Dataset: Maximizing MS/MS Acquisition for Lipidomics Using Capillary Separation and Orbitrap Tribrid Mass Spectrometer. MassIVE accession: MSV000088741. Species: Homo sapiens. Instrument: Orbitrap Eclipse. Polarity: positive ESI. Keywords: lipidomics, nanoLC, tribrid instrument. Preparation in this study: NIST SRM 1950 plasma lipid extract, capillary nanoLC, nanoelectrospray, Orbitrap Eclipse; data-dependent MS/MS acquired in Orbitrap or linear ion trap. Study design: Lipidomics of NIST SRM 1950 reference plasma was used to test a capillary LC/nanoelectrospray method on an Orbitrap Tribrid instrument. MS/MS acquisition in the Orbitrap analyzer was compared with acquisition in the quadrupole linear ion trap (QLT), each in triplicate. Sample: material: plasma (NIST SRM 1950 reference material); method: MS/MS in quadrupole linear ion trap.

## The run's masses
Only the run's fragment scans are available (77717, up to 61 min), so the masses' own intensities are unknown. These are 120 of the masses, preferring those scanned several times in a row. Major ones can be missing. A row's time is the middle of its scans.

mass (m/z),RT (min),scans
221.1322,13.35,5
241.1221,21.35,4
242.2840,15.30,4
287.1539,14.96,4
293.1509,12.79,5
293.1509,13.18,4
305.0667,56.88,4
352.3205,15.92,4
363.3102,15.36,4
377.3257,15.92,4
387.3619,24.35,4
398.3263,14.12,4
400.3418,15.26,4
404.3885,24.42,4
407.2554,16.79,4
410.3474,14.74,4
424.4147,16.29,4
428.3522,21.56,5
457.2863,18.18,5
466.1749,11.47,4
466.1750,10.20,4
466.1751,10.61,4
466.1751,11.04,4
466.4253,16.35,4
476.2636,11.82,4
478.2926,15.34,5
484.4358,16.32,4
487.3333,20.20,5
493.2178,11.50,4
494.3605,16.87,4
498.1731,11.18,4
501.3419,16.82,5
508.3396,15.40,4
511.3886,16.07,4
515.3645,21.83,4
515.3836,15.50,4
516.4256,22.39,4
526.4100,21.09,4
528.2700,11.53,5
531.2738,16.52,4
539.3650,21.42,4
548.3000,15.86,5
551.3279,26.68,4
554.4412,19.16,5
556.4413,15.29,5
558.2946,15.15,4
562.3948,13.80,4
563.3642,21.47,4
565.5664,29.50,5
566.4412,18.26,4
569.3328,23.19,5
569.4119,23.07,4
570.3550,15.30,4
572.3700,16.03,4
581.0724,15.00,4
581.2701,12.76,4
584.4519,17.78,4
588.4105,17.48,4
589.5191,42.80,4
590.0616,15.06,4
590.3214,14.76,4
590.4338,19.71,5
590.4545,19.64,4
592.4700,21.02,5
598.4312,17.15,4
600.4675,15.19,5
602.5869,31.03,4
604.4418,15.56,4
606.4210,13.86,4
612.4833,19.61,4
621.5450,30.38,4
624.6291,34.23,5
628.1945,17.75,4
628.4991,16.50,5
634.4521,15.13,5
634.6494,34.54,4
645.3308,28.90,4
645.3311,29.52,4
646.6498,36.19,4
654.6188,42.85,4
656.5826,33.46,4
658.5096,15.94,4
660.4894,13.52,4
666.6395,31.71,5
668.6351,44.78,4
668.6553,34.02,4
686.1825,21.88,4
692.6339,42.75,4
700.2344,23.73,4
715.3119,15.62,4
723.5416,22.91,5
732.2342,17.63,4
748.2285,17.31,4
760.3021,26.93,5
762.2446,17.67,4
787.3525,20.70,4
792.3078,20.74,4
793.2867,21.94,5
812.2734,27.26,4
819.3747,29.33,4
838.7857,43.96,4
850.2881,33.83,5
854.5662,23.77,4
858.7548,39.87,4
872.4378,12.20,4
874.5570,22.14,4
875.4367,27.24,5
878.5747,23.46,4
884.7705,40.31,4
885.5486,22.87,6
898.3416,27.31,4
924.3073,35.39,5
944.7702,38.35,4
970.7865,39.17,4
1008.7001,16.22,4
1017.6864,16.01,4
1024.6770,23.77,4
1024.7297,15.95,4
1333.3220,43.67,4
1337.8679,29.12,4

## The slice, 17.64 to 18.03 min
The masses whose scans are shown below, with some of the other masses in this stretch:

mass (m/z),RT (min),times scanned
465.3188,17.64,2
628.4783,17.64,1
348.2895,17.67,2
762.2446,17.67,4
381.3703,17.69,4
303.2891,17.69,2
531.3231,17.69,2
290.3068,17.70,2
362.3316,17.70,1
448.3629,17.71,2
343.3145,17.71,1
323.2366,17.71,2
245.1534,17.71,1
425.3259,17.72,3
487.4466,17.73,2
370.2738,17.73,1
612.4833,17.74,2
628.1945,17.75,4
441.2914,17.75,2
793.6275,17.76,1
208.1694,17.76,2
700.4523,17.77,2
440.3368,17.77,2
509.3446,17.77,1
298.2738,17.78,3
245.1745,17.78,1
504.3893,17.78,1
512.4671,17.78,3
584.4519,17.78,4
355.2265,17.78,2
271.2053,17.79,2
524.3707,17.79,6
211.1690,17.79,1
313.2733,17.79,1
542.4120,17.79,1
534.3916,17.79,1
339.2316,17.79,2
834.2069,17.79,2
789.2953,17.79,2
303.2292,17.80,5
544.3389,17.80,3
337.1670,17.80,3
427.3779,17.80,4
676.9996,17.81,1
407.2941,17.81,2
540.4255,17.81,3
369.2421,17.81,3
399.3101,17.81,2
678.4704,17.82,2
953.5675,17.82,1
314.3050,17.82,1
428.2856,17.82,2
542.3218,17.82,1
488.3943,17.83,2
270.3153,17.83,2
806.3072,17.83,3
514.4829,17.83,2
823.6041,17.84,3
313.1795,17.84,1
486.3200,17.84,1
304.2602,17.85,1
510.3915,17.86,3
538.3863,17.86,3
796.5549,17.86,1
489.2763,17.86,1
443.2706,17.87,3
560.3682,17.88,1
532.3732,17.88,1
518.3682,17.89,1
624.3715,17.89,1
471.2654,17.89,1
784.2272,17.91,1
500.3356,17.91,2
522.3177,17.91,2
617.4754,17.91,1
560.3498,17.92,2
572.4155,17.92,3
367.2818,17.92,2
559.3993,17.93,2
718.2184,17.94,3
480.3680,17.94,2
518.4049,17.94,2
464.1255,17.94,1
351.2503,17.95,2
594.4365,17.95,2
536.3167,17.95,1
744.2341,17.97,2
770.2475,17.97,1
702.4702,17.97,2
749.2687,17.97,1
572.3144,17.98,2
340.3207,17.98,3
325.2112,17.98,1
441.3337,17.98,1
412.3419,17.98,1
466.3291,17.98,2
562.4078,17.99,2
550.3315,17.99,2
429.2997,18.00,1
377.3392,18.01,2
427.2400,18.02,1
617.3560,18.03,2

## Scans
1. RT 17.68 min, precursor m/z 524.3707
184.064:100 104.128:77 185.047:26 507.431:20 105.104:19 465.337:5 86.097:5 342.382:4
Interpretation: Best ion formula, uncertain: C26H55NO7P+.

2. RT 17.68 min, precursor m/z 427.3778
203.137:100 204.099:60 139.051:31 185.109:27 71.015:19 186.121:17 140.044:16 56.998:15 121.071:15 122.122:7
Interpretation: Best ion formula, uncertain: C26H51O4+. A better scan would help confirm this. Much of the strong signal is not assigned to this ion.

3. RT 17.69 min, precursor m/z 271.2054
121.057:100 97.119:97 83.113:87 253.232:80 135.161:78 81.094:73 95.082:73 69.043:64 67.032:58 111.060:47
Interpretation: Not annotated.

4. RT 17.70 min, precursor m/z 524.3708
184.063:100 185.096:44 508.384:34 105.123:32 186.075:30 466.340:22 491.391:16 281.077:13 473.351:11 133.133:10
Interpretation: The ion is C26H55NO7P+. A better scan would help confirm this.

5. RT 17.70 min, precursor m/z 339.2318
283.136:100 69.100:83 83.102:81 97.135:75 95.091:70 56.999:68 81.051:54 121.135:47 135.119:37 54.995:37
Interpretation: Best ion formula, uncertain: C23H31O2+. A better scan would help confirm this. Much of the strong signal is not assigned to this ion.

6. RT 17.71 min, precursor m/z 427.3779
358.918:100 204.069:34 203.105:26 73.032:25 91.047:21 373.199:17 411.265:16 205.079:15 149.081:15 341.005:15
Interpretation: Best ion formula, uncertain: C26H51O4+. Much of the strong signal is not assigned to this ion.

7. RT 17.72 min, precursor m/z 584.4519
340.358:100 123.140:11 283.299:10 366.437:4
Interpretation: The ion is C33H62NO7+. A better scan would help confirm this.

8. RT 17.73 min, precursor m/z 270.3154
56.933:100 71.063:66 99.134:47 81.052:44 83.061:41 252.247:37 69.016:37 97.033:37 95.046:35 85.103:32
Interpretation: Best ion formula, uncertain: C18H40N+. Much of the strong signal is not assigned to this ion.

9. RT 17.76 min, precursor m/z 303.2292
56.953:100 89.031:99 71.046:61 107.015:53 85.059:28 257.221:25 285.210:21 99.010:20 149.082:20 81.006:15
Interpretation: Best ion formula, uncertain: C18H32NaO2+. Another ion of the same compound would help confirm this.

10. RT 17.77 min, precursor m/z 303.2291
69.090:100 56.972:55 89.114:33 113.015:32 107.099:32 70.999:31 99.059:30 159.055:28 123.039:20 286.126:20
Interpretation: Best ion formula, uncertain: C18H32NaO2+. Another ion of the same compound would help confirm this. Much of the strong signal is not assigned to this ion.

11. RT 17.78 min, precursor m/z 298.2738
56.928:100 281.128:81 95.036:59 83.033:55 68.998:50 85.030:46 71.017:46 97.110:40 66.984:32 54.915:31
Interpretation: Best ion formula, uncertain: C18H36NO2+. Much of the strong signal is not assigned to this ion.

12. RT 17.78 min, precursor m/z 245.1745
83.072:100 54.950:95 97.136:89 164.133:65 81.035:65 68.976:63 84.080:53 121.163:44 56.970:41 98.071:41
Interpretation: No annotation.

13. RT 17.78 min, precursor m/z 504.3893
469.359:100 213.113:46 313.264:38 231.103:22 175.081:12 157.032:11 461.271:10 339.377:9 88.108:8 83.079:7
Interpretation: The ion is C27H54NO7+. A better scan would help confirm this.

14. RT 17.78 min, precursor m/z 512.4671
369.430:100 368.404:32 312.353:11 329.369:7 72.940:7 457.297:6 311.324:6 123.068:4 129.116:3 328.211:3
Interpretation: Best ion formula, uncertain: C31H62NO4+. A better scan would help confirm this.

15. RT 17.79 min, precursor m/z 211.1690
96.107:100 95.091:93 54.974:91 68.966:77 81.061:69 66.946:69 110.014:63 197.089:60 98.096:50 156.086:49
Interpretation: Best ion formula, uncertain: C13H23O2+. Another ion of the same compound would help confirm this. Much of the strong signal is not assigned to this ion.

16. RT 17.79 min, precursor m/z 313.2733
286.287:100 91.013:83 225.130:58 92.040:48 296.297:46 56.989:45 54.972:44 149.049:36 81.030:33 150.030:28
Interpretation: The ion is C19H37O3+. A better scan would help confirm this. Much of the strong signal is not assigned to this ion.

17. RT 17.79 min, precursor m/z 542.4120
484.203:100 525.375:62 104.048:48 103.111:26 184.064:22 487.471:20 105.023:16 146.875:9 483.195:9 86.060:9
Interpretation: No confident match or formula.

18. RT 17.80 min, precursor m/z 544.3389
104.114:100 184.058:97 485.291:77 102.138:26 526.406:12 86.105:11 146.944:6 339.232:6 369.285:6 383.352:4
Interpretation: Best ion formula, uncertain: C26H52NNaO7P+. Another ion of the same compound would help confirm this.

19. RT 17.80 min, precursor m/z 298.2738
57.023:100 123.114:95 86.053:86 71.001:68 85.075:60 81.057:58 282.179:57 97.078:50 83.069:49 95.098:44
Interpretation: Best ion formula, uncertain: C18H36NO2+. Much of the strong signal is not assigned to this ion.

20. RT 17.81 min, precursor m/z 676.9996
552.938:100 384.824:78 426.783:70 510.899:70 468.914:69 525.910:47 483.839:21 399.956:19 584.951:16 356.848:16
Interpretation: Likely inorganic or metal-containing ion. Estimated probability 0.65.

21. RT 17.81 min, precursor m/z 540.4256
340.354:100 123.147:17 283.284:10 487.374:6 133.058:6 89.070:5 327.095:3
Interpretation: The ion is C31H58NO6+. A better scan would help confirm this.

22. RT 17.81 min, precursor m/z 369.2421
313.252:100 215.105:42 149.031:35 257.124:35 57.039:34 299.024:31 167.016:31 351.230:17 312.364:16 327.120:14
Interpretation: Best ion formula, uncertain: C24H33O3+.

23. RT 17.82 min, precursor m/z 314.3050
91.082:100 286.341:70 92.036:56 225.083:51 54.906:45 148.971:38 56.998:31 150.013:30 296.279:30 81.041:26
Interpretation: Best ion formula, uncertain: C19H40NO2+. Much of the strong signal is not assigned to this ion.

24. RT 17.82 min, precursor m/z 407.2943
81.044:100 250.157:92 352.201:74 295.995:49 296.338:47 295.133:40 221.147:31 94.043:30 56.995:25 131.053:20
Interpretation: Not annotated.

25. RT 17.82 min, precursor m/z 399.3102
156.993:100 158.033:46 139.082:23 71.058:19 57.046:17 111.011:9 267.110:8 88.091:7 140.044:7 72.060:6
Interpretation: Best ion formula, uncertain: C23H43O5+. A better scan would help confirm this. Much of the strong signal is not assigned to this ion.

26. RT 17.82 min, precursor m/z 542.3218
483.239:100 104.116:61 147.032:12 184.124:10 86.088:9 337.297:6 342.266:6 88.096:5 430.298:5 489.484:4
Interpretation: The ion is C26H50NNaO7P+. Another ion of the same compound would help confirm this.

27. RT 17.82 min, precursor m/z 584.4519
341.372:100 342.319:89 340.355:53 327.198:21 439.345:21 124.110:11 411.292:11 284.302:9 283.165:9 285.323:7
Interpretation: The ion is C33H62NO7+. A better scan would help confirm this.

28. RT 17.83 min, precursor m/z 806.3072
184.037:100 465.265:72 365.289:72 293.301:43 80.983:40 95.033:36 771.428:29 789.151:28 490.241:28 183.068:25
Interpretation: Best ion formula, uncertain: C35H52NO20+. Estimated probability 0.54.
Peak formulas, by exact mass: 490.241: C26H36NO8+; 465.265: C32H35NO2+•; 365.289: C19H41O6+; 184.037: C8H8O5+•; 183.068: C12H9NO+•; 95.033: C2H7O4+

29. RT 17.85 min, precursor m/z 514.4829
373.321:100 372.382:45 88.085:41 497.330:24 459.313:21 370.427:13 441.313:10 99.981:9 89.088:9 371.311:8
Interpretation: Best ion formula, uncertain: C31H64NO4+.

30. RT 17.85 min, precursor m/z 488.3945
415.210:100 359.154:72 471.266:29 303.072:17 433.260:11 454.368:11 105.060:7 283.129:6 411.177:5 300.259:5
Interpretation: The ion is C27H54NO6+. A better scan would help confirm this. Much of the strong signal is not assigned to this ion.

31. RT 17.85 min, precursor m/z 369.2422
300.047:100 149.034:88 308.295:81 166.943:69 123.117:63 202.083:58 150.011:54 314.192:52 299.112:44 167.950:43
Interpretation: Best ion formula, uncertain: C24H33O3+. A better scan would help confirm this. Much of the strong signal is not assigned to this ion.

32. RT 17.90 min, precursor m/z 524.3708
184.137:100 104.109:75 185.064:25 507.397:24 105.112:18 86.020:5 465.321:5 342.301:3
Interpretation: The ion is C26H55NO7P+.

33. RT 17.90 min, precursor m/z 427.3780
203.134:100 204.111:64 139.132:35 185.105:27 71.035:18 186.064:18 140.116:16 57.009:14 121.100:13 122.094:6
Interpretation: The ion is C26H51O4+. A better scan would help confirm this. Much of the strong signal is not assigned to this ion.

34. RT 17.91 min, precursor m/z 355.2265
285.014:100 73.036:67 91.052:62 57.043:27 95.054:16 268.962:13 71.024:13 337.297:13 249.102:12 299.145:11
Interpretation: No confident match or formula.

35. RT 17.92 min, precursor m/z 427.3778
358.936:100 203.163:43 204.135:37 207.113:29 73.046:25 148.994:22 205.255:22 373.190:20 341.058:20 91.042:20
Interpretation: Best ion formula, uncertain: C26H51O4+. Much of the strong signal is not assigned to this ion.

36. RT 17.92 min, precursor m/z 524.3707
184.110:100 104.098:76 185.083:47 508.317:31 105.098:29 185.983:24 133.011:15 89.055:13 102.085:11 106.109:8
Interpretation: Best ion formula, uncertain: C26H55NO7P+. Much of the strong signal is not assigned to this ion.

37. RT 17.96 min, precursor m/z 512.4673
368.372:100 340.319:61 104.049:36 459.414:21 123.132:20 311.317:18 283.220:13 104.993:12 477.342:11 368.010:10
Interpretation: The ion is C31H62NO4+. A better scan would help confirm this.

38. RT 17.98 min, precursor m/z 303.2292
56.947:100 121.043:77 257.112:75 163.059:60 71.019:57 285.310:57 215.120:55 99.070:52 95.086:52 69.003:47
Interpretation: Best ion formula, uncertain: C18H32NaO2+. Another ion of the same compound would help confirm this.

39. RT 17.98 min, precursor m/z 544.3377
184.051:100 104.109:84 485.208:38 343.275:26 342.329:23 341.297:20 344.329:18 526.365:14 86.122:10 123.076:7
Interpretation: A weak lead: LPC 18:1, C26H52NO7P, [M+Na]+.

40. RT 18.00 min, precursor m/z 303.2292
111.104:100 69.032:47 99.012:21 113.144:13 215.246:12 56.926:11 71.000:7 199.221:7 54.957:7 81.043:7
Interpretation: Best ion formula, uncertain: C18H32NaO2+. Another ion of the same compound would help confirm this. Much of the strong signal is not assigned to this ion.

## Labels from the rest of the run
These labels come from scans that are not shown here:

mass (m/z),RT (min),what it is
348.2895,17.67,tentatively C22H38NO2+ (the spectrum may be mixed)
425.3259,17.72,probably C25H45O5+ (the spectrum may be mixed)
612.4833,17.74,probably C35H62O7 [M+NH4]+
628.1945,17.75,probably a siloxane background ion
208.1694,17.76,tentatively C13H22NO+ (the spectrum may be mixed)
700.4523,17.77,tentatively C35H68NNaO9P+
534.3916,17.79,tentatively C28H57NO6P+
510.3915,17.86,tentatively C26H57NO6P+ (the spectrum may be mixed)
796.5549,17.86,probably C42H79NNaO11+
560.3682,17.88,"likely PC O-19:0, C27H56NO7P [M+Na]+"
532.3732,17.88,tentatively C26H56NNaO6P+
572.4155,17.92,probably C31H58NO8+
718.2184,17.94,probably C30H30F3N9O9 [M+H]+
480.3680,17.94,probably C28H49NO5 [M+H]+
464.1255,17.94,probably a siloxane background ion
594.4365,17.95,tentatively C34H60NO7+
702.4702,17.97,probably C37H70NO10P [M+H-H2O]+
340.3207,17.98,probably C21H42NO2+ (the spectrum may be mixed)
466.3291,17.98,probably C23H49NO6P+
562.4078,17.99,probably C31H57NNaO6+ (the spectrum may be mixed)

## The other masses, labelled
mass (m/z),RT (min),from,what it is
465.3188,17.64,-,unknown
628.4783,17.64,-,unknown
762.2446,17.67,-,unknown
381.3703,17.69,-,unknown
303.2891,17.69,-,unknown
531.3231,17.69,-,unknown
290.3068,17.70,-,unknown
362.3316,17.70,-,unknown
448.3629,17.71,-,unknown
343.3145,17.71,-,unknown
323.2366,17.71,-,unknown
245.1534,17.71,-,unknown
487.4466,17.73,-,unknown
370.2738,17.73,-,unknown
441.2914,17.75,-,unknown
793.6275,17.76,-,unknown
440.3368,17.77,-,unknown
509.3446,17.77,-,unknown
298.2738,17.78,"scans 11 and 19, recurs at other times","tentatively C18H36NO2+ (the spectrum may be mixed) (perhaps background, or a peak's tail)"
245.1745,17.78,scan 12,unknown
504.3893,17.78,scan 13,probably C27H54NO7+
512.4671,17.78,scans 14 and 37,tentatively C31H62NO4+
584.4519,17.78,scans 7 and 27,probably C33H62NO7+
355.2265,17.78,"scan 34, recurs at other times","unknown (perhaps background, or a peak's tail)"
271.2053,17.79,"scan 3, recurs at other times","unknown (perhaps background, or a peak's tail)"
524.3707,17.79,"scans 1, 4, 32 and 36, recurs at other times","tentatively C26H55NO7P+ (perhaps background, or a peak's tail)"
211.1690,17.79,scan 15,tentatively C13H23O2+ (the spectrum may be mixed)
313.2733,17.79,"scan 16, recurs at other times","probably C19H37O3+ (the spectrum may be mixed) (perhaps background, or a peak's tail)"
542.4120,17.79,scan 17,unknown
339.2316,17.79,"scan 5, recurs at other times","tentatively C23H31O2+ (the spectrum may be mixed) (perhaps background, or a peak's tail)"
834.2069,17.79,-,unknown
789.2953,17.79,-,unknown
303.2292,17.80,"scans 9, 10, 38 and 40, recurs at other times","tentatively C18H32NaO2+ (perhaps background, or a peak's tail)"
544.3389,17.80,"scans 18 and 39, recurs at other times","tentatively LPC 18:1, C26H52NO7P [M+Na]+ (perhaps background, or a peak's tail)"
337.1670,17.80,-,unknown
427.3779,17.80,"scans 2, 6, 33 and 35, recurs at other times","tentatively C26H51O4+ (the spectrum may be mixed) (perhaps background, or a peak's tail)"
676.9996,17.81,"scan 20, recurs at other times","probably an inorganic or metal-containing ion (perhaps background, or a peak's tail)"
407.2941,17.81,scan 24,unknown
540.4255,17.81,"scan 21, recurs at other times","probably C31H58NO6+ (perhaps background, or a peak's tail)"
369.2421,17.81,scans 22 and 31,tentatively C24H33O3+
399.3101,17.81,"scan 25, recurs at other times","tentatively C23H43O5+ (the spectrum may be mixed) (perhaps background, or a peak's tail)"
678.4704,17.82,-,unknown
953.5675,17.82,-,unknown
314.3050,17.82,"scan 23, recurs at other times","tentatively C19H40NO2+ (the spectrum may be mixed) (perhaps background, or a peak's tail)"
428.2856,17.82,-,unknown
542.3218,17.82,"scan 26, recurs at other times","probably C26H50NNaO7P+ (perhaps background, or a peak's tail)"
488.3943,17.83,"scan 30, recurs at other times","probably C27H54NO6+ (the spectrum may be mixed) (perhaps background, or a peak's tail)"
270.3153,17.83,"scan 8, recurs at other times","tentatively C18H40N+ (the spectrum may be mixed) (perhaps background, or a peak's tail)"
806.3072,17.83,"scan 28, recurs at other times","tentatively C35H52NO20+ (perhaps background, or a peak's tail)"
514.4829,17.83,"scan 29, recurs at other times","tentatively C31H64NO4+ (perhaps background, or a peak's tail)"
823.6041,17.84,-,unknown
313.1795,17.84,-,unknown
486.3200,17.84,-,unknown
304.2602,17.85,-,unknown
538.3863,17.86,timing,probably [M+H]+ of the molecule that gives 560.3682 (likely PC O-19:0)
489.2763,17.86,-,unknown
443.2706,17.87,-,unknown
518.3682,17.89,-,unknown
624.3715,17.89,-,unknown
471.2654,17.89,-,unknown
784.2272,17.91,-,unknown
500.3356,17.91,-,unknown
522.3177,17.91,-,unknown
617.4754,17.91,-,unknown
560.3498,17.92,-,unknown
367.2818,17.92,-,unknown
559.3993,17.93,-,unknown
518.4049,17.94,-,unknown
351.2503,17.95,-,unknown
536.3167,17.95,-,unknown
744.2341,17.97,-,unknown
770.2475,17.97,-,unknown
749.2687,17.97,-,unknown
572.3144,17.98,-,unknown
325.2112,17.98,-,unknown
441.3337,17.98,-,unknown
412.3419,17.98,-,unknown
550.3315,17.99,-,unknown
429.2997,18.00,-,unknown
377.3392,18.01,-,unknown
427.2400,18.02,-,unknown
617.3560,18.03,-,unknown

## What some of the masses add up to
- At 17.88 min, 2 masses probably come from one molecule, likely PC O-19:0 (C27H56NO7P): 560.3682 [M+Na]+ and 538.3863 [M+H]+.